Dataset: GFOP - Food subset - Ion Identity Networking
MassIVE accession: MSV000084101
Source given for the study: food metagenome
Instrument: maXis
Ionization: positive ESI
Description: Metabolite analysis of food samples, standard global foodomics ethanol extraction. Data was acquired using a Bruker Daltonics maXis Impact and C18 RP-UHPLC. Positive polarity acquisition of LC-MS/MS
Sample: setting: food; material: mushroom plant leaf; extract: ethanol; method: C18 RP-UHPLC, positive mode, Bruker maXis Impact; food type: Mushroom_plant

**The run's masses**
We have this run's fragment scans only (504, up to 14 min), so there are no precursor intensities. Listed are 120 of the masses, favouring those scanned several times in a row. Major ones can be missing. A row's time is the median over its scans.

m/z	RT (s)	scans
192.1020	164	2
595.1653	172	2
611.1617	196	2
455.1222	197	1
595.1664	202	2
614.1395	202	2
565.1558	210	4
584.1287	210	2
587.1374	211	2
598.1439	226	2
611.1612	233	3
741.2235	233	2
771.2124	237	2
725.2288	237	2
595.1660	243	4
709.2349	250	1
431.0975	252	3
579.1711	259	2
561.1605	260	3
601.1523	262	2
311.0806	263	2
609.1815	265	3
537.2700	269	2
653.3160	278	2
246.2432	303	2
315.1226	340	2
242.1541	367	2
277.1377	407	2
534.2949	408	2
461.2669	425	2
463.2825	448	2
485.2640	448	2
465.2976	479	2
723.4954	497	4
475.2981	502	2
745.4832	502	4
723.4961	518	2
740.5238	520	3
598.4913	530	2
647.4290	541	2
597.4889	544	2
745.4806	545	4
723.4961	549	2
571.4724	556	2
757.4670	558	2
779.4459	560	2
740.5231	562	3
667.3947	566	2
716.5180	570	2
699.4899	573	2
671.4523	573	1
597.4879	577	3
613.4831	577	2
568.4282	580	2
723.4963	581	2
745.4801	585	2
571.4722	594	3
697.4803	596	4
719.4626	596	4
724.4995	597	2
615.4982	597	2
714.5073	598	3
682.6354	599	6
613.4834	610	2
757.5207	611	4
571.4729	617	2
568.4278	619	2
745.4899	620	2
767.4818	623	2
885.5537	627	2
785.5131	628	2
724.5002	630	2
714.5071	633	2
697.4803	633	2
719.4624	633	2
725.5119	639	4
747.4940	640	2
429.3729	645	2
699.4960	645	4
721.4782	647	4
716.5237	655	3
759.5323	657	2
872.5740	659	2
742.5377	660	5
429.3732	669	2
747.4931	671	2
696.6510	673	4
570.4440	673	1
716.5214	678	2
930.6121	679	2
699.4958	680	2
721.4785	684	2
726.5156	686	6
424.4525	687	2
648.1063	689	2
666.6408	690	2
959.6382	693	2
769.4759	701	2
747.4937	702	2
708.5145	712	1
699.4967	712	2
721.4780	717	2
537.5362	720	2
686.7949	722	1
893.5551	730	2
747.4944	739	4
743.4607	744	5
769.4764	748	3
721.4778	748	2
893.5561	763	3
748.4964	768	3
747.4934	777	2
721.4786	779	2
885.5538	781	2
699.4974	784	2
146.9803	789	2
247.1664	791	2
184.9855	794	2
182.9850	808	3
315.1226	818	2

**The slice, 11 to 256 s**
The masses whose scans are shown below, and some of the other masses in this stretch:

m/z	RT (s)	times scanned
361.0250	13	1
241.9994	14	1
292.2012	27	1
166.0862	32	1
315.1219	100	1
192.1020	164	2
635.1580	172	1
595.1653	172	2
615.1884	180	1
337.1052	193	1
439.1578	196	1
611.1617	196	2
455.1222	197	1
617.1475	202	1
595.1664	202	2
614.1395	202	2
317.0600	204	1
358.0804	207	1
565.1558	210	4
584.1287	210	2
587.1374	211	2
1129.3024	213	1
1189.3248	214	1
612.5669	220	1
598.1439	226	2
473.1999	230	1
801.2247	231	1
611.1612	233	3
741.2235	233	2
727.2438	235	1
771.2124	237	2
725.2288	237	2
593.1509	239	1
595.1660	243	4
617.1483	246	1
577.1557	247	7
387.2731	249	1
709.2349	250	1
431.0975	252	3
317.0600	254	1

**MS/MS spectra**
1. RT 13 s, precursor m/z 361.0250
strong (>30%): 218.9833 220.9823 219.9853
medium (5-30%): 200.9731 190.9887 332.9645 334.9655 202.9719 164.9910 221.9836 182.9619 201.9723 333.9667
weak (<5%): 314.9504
Reads as inorganic or metal-containing ion.

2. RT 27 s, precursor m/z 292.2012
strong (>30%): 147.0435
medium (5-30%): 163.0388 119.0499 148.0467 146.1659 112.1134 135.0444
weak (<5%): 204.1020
Likely formula C16H25N3O2 ([M+H]+, ion C16H26N3O2+).
Peaks:
  m/z 204.1020 C12H14NO2+
  m/z 147.0435 C9H7O2+
  m/z 146.1659 C7H20N3+
  m/z 135.0444 C8H7O2+
  m/z 119.0499 C8H7O+
Possible structures for C16H25N3O2 [M+H]+ (probability):
  p-Coumaroyl spermidine, NCCCNCCCCNC(=O)C=Cc1ccc(O)cc1: 0.18
  NCCCCNCCCNC(=O)C=Cc1ccc(O)cc1 (in silico): 0.16
  not listed: 0.66

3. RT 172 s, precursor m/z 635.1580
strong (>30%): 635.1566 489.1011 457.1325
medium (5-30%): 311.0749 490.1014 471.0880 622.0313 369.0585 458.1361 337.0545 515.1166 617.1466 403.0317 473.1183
Likely formula C27H32O16 ([M+Na]+, ion C27H32NaO16+). Class: Flavonoids.
Peaks:
  m/z 635.1566 precursor
  m/z 617.1466 C27H30NaO15+
  m/z 515.1166 C23H24NaO12+
  m/z 489.1011 C21H22NaO12+
  m/z 457.1325 C18H26NaO12+
  m/z 369.0585 C17H14NaO8+
  m/z 337.0545 C15H13O9+

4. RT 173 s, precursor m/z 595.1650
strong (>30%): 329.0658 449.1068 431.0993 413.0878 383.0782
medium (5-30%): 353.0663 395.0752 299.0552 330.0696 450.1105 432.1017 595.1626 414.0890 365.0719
The ion is C27H31O15+. Class: Flavonoids.
Peaks:
  m/z 595.1626 precursor
  m/z 449.1068 C21H21O11+
  m/z 413.0878 C21H17O9+
  m/z 365.0719 C13H17O12+
  m/z 353.0663 C19H13O7+
  m/z 329.0658 C17H13O7+
  m/z 299.0552 C16H11O6+

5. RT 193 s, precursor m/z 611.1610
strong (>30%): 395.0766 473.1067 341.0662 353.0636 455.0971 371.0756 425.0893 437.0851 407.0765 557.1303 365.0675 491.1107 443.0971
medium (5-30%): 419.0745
The ion is C27H31O16+.

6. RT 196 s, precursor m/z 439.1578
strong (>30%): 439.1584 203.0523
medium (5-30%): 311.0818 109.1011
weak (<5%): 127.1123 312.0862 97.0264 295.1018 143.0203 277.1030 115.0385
Ion formula probably C19H28NaO10+.
Peaks:
  m/z 439.1584 precursor
  m/z 295.1018 C11H19O9+
  m/z 203.0523 C6H12NaO6+
  m/z 127.1123 C8H15O+
  m/z 115.0385 C5H7O3+
  m/z 109.1011 C8H13+
  m/z 97.0264 C3H6NaO2+

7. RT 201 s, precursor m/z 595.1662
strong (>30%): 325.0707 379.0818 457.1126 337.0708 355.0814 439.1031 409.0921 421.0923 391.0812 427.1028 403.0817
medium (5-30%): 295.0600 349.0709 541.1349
[M+H]+, C27H30O15, O=c1cc(-c2ccc(O)cc2)oc2c(C3OC(CO)C(O)C(O)C3O)c(O)c(C3OC(CO)C(O)C(O)C3O)c(O)c12, Vicenin 2 [level 2] Alternative with the same formula: 5,7-dihydroxy-3-(4-hydroxyphenyl)-6,8-bis[3,4,5-trihydroxy-6-(hydroxymethyl)oxan-2-yl]chromen-4-one (O=c1c(-c2ccc(O)cc2)coc2c(C3OC(CO)C(O)C(O)C3O)c(O)c(C3OC(CO)C(O)C(O)C3O)c(O)c12).
Peaks:
  m/z 541.1349 C27H25O12+
  m/z 457.1126 C23H21O10+
  m/z 427.1028 C22H19O9+
  m/z 355.0814 C19H15O7+
  m/z 337.0708 C19H13O6+
  m/z 325.0707 C18H13O6+
  m/z 295.0600 C17H11O5+

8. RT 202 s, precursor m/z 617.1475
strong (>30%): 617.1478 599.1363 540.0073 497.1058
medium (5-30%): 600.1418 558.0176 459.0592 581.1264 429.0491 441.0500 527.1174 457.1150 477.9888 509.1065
Appears at about the same time as scan 7, and together they fit one molecule, C27H30O15, as [M+H]+ there and [M+Na]+ here. Tentatively Vicenin 2, O=c1cc(-c2ccc(O)cc2)oc2c(C3OC(CO)C(O)C(O)C3O)c(O)c(C3OC(CO)C(O)C(O)C3O)c(O)c12 (C27H30O15, [M+Na]+).

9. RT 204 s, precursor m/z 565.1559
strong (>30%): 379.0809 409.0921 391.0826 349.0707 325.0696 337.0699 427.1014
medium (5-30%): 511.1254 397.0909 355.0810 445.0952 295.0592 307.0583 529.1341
The ion is C26H29O14+.

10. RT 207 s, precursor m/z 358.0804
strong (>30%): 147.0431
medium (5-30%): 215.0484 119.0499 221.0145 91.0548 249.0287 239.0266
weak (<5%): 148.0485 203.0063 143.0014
Unknown.

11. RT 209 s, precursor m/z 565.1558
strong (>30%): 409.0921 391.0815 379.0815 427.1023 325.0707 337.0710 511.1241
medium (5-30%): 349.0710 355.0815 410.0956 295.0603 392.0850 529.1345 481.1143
The ion is C26H29O14+.

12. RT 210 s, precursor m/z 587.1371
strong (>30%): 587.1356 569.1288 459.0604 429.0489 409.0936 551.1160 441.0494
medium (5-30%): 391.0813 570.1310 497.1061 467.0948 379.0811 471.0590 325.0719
The ion is C26H28NaO14+.

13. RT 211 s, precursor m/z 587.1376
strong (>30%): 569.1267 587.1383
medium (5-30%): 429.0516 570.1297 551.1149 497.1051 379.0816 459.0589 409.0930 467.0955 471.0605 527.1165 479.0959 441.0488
[M+Na]+ of C26H28O14; probably Schaftoside, O=c1cc(-c2ccc(O)cc2)oc2c(C3OCC(O)C(O)C3O)c(O)c(C3OC(CO)C(O)C(O)C3O)c(O)c12 or a near isomer.
Peaks:
  m/z 587.1383 precursor
  m/z 569.1267 C26H26NaO13+
  m/z 527.1165 C24H24NaO12+
  m/z 497.1051 C23H22NaO11+
  m/z 467.0955 C22H20NaO10+
  m/z 409.0930 C22H17O8+
  m/z 379.0816 C21H15O7+
Possible structures for C26H28O14 [M+Na]+ (probability):
  Schaftoside, O=c1cc(-c2ccc(O)cc2)oc2c(C3OCC(O)C(O)C3O)c(O)c(C3OC(CO)C(O)C(O)C3O)c(O)c12: 0.11
  Apigenin 6-C-glucoside 8-C-arabinoside, O=c1cc(-c2ccc(O)cc2)oc2c(C3OC(CO)C(O)C3O)c(O)c(C3OC(CO)C(O)C(O)C3O)c(O)c12: 0.06
  Isoschaftoside, O=c1cc(-c2ccc(O)cc2)oc2c(C3OC(CO)C(O)C(O)C3O)c(O)c(C3OCC(O)C(O)C3O)c(O)c12: 0.05
  not listed: 0.78

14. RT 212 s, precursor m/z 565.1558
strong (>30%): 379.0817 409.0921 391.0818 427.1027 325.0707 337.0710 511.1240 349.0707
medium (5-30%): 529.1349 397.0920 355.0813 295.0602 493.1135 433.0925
Comes out with scan 13, and the two masses fit one molecule, C26H28O14, as [M+Na]+ there and [M+H]+ here. The ion is then C26H29O14+.
Peaks:
  m/z 529.1349 C26H25O12+
  m/z 511.1240 C26H23O11+
  m/z 493.1135 C26H21O10+
  m/z 433.0925 C24H17O8+
  m/z 427.1027 C22H19O9+
  m/z 397.0920 C21H17O8+
  m/z 355.0813 C19H15O7+
  m/z 337.0710 C19H13O6+
  m/z 325.0707 C18H13O6+
  m/z 295.0602 C17H11O5+

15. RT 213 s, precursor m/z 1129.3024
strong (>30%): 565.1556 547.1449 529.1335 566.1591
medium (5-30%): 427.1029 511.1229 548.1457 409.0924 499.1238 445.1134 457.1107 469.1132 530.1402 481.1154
Comes out with scan 13, and together they fit one molecule, C26H28O14, as [M+Na]+ there and [2M+H]+ here. That would make the ion C52H57O28+.

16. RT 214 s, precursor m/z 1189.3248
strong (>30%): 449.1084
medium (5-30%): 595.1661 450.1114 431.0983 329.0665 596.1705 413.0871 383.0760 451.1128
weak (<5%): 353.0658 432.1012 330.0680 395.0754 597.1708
The ion is C54H61O30+.
Peaks:
  m/z 449.1084 C21H21O11+
  m/z 431.0983 C21H19O10+
  m/z 413.0871 C21H17O9+
  m/z 383.0760 C20H15O8+
  m/z 353.0658 C19H13O7+
  m/z 329.0665 C17H13O7+
Possible structures for C27H30O15 [2M+H]+ (probability):
  2''-O-rhamnosylisoorietin, CC1OC(OC2C(c3c(O)cc4oc(-c5ccc(O)c(O)c5)cc(=O)c4c3O)OC(CO)C(O)C2O)C(O)C(O)C1O: 0.08
  Orientin 2''-O-rhamnoside, CC1OC(OC2C(c3c(O)cc(O)c4c(=O)cc(-c5ccc(O)c(O)c5)oc34)OC(CO)C(O)C2O)C(O)C(O)C1O: 0.06
  CC1OC(OC2C(c3c(O)cc(O)c4c(=O)c(O)c(-c5ccc(O)cc5)oc34)OC(CO)C(O)C2O)C(O)C(O)C1O: 0.04
  not listed: 0.82

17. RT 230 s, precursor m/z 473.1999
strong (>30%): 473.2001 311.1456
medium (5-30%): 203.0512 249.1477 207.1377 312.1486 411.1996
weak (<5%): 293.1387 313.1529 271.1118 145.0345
Likely formula C20H34O11 ([M+Na]+, ion C20H34NaO11+).
Peaks:
  m/z 473.2001 precursor
  m/z 411.1996 C19H32NaO8+
  m/z 311.1456 C14H24NaO6+
  m/z 249.1477 C15H21O3+
  m/z 207.1377 C13H19O2+
Possible structures for C20H34O11 [M+Na]+ (probability):
  CC(CC=CCC(C)C(CC(=O)O)OC1OC(CO)C(O)C(O)C1O)C(O)CC(=O)O: 0.10
  not listed: 0.90

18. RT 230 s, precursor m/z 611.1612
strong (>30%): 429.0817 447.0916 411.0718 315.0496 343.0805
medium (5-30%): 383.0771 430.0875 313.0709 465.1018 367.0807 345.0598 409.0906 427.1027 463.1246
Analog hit: Vitexin-2''-O-rhamnoside | CC1OC(OC2C(c3c(O)cc(O)c4c(=O)cc(-c5ccc(O)cc5)oc34)OC(CO)C(O)C2O)C(O)C(O)C1O | [M+H]+ | delta +31.9898 | +O2. So [M+H]+ of C27H30O16. Treat the relationship as a lead only.
Peaks:
  m/z 465.1018 C21H21O12+
  m/z 447.0916 C21H19O11+
  m/z 429.0817 C21H17O10+
  m/z 383.0771 C20H15O8+
  m/z 367.0807 C20H15O7+
  m/z 345.0598 C17H13O8+
  m/z 343.0805 C18H15O7+
  m/z 315.0496 C16H11O7+
  m/z 313.0709 C17H13O6+

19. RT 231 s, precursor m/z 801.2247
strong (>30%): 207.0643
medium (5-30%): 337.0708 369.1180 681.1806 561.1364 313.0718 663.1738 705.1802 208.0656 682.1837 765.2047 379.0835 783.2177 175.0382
[M+H]+ of C38H40O19; a weak lead is 2''-O-(6-sinapoylglucosyl)isovitexin, COc1cc(C=CC(=O)OCC2OC(OC3C(c4c(O)cc5oc(-c6ccc(O)cc6)cc(=O)c5c4O)OC(CO)C(O)C3O)C(O)C(O)C2O)cc(OC)c1O or something close to it. Class: Flavonoids.
Peaks:
  m/z 765.2047 C38H37O17+
  m/z 705.1802 C36H33O15+
  m/z 681.1806 C34H33O15+
  m/z 369.1180 C17H21O9+
  m/z 337.0708 C19H13O6+
  m/z 207.0643 C11H11O4+
  m/z 175.0382 C10H7O3+

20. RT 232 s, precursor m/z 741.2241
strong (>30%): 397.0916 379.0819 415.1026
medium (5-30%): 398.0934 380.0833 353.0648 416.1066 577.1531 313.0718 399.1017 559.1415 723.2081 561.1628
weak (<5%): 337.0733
[M+H]+ of C33H40O19; a weak lead is CC1OC(OC2C(c3c(OC4OC(CO)C(O)C(O)C4O)cc4oc(-c5ccc(O)cc5)cc(=O)c4c3O)OC(CO)C(O)C2O)C(O)C(O)C1O or something close to it. Class: Flavonoids.
Peaks:
  m/z 415.1026 C21H19O9+
  m/z 399.1017 C28H15O3+
  m/z 397.0916 C21H17O8+
  m/z 379.0819 C21H15O7+
  m/z 353.0648 C19H13O7+

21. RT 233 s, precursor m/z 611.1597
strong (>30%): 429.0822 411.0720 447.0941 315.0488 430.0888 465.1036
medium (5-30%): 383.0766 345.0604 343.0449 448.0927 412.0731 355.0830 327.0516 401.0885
The ion is C27H31O16+.

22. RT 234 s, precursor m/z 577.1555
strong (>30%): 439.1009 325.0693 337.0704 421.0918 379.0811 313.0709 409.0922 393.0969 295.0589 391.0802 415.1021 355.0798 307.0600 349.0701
Likely formula C27H28O14 ([M+H]+, ion C27H29O14+).

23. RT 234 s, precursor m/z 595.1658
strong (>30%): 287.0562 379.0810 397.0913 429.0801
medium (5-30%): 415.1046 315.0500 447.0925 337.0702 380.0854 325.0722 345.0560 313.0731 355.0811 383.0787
The ion is C27H31O15+.

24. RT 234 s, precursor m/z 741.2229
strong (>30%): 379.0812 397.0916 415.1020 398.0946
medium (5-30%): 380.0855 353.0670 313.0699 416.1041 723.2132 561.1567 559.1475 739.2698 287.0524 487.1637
[M+H]+ of C33H40O19; a weak lead is CC1OC(OC2C(c3c(OC4OC(CO)C(O)C(O)C4O)cc4oc(-c5ccc(O)cc5)cc(=O)c4c3O)OC(CO)C(O)C2O)C(O)C(O)C1O or something close to it. Class: Flavonoids.
Peaks:
  m/z 723.2132 C33H39O18+
  m/z 415.1020 C21H19O9+
  m/z 397.0916 C21H17O8+
  m/z 379.0812 C21H15O7+
  m/z 313.0699 C17H13O6+

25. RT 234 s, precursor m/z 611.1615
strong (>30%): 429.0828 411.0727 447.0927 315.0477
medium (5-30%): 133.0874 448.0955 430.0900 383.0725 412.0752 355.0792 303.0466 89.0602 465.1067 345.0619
The ion is C27H31O16+.

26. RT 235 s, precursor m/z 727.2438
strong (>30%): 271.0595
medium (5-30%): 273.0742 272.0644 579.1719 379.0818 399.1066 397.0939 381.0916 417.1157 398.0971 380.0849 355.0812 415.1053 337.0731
Tentative formulas, best first: C27H44N4O17P+ 0.15.

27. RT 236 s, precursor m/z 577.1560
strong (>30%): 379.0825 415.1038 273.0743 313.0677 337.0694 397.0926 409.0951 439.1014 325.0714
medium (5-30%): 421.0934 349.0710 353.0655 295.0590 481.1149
The ion is C27H29O14+.

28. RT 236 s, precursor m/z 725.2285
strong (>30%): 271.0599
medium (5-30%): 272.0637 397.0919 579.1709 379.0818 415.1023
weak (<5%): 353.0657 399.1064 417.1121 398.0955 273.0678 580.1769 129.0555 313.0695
[M+H]+ of C33H40O18; probably Ligustroflavone, CC1OC(OCC2OC(Oc3cc(O)c4c(=O)cc(-c5ccc(O)cc5)oc4c3)C(OC3OC(C)C(O)C(O)C3O)C(O)C2O)C(O)C(O)C1O or a near isomer. Class: Flavonoids.
Peaks:
  m/z 579.1709 C27H31O14+
  m/z 415.1023 C21H19O9+
  m/z 397.0919 C21H17O8+
  m/z 379.0818 C21H15O7+
  m/z 271.0599 C15H11O5+
Possible structures for C33H40O18 [M+H]+ (probability):
  Ligustroflavone, CC1OC(OCC2OC(Oc3cc(O)c4c(=O)cc(-c5ccc(O)cc5)oc4c3)C(OC3OC(C)C(O)C(O)C3O)C(O)C2O)C(O)C(O)C1O: 0.18
  not listed: 0.82

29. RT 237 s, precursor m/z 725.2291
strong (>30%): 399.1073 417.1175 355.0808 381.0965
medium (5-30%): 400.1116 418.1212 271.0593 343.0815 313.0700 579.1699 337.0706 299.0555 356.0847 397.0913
Likely formula C33H40O18 ([M+H]+, ion C33H41O18+). Class: Flavonoids.
Peaks:
  m/z 579.1699 C27H31O14+
  m/z 417.1175 C21H21O9+
  m/z 399.1073 C21H19O8+
  m/z 397.0913 C21H17O8+
  m/z 381.0965 C21H17O7+
  m/z 355.0808 C19H15O7+
  m/z 343.0815 C18H15O7+
  m/z 337.0706 C19H13O6+
  m/z 313.0700 C17H13O6+
  m/z 299.0555 C16H11O6+
  m/z 271.0593 C15H11O5+

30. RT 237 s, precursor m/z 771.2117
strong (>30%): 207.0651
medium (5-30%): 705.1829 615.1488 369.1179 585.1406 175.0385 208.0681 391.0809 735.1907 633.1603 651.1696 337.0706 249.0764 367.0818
The ion is C37H39O18+.
Peaks:
  m/z 735.1907 C37H35O16+
  m/z 705.1829 C36H33O15+
  m/z 651.1696 C33H31O14+
  m/z 633.1603 C33H29O13+
  m/z 391.0809 C22H15O7+
  m/z 369.1179 C17H21O9+
  m/z 367.0818 C20H15O7+
  m/z 337.0706 C19H13O6+
  m/z 249.0764 C13H13O5+
  m/z 207.0651 C11H11O4+
  m/z 175.0385 C10H7O3+

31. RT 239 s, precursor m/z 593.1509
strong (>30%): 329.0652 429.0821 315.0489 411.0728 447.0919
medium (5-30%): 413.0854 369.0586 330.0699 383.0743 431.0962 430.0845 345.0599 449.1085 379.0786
Likely formula C27H28O15 ([M+H]+, ion C27H29O15+).

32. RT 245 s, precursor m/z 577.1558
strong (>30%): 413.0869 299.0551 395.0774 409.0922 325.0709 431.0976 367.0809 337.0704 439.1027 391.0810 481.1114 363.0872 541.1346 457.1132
Likely formula C27H28O14 ([M+H]+, ion C27H29O14+).
Peaks:
  m/z 541.1346 C27H25O12+
  m/z 457.1132 C23H21O10+
  m/z 439.1027 C23H19O9+
  m/z 431.0976 C21H19O10+
  m/z 413.0869 C21H17O9+
  m/z 409.0922 C22H17O8+
  m/z 367.0809 C20H15O7+
  m/z 363.0872 C21H15O6+
  m/z 337.0704 C19H13O6+
  m/z 325.0709 C18H13O6+
  m/z 299.0551 C16H11O6+

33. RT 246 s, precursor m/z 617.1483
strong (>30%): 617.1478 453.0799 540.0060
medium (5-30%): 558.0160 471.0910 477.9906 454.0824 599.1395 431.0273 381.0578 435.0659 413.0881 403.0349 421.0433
[M+Na]+ of C27H30O15; a weak lead is Orientin 2''-O-rhamnoside, CC1OC(OC2C(c3c(O)cc(O)c4c(=O)cc(-c5ccc(O)c(O)c5)oc34)OC(CO)C(O)C2O)C(O)C(O)C1O or something close to it.

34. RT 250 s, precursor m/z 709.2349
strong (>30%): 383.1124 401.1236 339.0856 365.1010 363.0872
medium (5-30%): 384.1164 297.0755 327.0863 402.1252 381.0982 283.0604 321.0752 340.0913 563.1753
Ion formula probably C33H41O17+.
Peaks:
  m/z 563.1753 C27H31O13+
  m/z 401.1236 C21H21O8+
  m/z 383.1124 C21H19O7+
  m/z 365.1010 C21H17O6+
  m/z 363.0872 C21H15O6+
  m/z 339.0856 C19H15O6+
  m/z 327.0863 C18H15O6+
  m/z 321.0752 C19H13O5+
  m/z 297.0755 C17H13O5+
  m/z 283.0604 C16H11O5+

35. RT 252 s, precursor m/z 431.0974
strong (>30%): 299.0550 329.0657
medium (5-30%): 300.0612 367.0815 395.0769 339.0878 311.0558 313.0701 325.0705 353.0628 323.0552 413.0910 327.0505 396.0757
Likely formula C21H18O10 ([M+H]+, ion C21H19O10+). Class: Flavonoids.
Peaks:
  m/z 395.0769 C21H15O8+
  m/z 367.0815 C20H15O7+
  m/z 329.0657 C17H13O7+
  m/z 327.0505 C17H11O7+
  m/z 325.0705 C18H13O6+
  m/z 323.0552 C18H11O6+
  m/z 313.0701 C17H13O6+
  m/z 311.0558 C17H11O6+
  m/z 299.0550 C16H11O6+
Possible structures for C21H18O10 [M+H]+ (probability):
  Derhamnosylmaysin, CC1OC(c2c(O)cc3oc(-c4ccc(O)c(O)c4)cc(=O)c3c2O)C(O)C(O)C1=O: 0.12
  not listed: 0.88

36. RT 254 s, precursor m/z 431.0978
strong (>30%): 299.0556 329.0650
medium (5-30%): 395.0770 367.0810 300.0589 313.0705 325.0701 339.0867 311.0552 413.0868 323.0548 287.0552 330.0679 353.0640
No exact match. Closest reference: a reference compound, O=C1c2c(O)cc(O)cc2OC(c2ccc(O)c(OC3OC(CO)C(O)C(O)C3O)c2)C1O ([M+H-H2O]+ 449.1078), shifted by -18.0106 (-H2O). Ion formula C21H19O10+. The scaffold is a hypothesis.
Peaks:
  m/z 413.0868 C21H17O9+
  m/z 395.0770 C21H15O8+
  m/z 367.0810 C20H15O7+
  m/z 339.0867 C19H15O6+
  m/z 329.0650 C17H13O7+
  m/z 325.0701 C18H13O6+
  m/z 313.0705 C17H13O6+
  m/z 311.0552 C17H11O6+
  m/z 299.0556 C16H11O6+
  m/z 287.0552 C15H11O6+

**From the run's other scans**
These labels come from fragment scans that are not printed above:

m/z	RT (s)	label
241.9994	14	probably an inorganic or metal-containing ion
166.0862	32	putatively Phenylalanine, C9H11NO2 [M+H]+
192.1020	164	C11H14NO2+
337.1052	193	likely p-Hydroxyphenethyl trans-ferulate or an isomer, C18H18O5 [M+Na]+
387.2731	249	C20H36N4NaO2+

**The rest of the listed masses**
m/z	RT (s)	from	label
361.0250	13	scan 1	probably an inorganic or metal-containing ion
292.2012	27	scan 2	probably C16H25N3O2 [M+H]+
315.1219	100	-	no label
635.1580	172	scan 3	probably C27H32O16 [M+Na]+
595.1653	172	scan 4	C27H31O15+
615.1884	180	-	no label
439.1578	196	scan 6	tentatively C19H28NaO10+
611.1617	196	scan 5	probably C27H31O16+
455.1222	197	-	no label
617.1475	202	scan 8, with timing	probably [M+Na]+ of the molecule that gives 595.1664 (putatively Vicenin 2 or an isomer)
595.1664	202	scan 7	putatively Vicenin 2 or an isomer, C27H30O15 [M+H]+
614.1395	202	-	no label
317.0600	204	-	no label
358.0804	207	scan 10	no label
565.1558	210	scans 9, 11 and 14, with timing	probably [M+H]+ of the molecule that gives 587.1374 (likely Schaftoside or an isomer)
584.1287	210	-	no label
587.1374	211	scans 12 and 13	likely Schaftoside or an isomer, C26H28O14 [M+Na]+
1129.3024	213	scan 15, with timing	probably [2M+H]+ of the molecule that gives 587.1374 (likely Schaftoside or an isomer)
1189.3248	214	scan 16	C54H61O30+
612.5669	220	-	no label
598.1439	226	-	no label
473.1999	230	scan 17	probably C20H34O11 [M+Na]+
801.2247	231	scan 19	tentatively 2''-O-(6-sinapoylglucosyl)isovitexin or an isomer, C38H40O19 [M+H]+
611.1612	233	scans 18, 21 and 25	probably C27H30O16 [M+H]+
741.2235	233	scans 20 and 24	tentatively CC1OC(OC2C(c3c(OC4OC(CO)C(O)C(O)C4O)cc4oc(-c5ccc(O)cc5)cc(=O)c4c3O)OC(CO)C(O)C2O)C(O)C(O)C1O or an isomer, C33H40O19 [M+H]+
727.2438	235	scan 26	no label
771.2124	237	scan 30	C37H39O18+
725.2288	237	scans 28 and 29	likely Ligustroflavone or an isomer, C33H40O18 [M+H]+
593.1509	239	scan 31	probably C27H28O15 [M+H]+
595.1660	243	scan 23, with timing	probably [M+H]+ of the molecule that gives 617.1483 (tentatively Orientin 2''-O-rhamnoside or an isomer)
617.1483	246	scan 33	tentatively Orientin 2''-O-rhamnoside or an isomer, C27H30O15 [M+Na]+
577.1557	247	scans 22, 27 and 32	probably C27H28O14 [M+H]+
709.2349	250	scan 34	tentatively C33H41O17+
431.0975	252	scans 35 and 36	probably C21H18O10 [M+H]+
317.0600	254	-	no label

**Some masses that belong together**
- At 202 s, 2 masses probably come from one molecule, putatively Vicenin 2 or an isomer (C27H30O15): 595.1664 [M+H]+ and 617.1475 [M+Na]+.
- At 211 s, 3 masses probably come from one molecule, likely Schaftoside or an isomer (C26H28O14): 587.1374 [M+Na]+, 565.1558 [M+H]+ and 1129.3024 [2M+H]+.
- At 246 s, 2 masses probably come from one molecule, tentatively Orientin 2''-O-rhamnoside or an isomer (C27H30O15): 617.1483 [M+Na]+ and 595.1660 [M+H]+.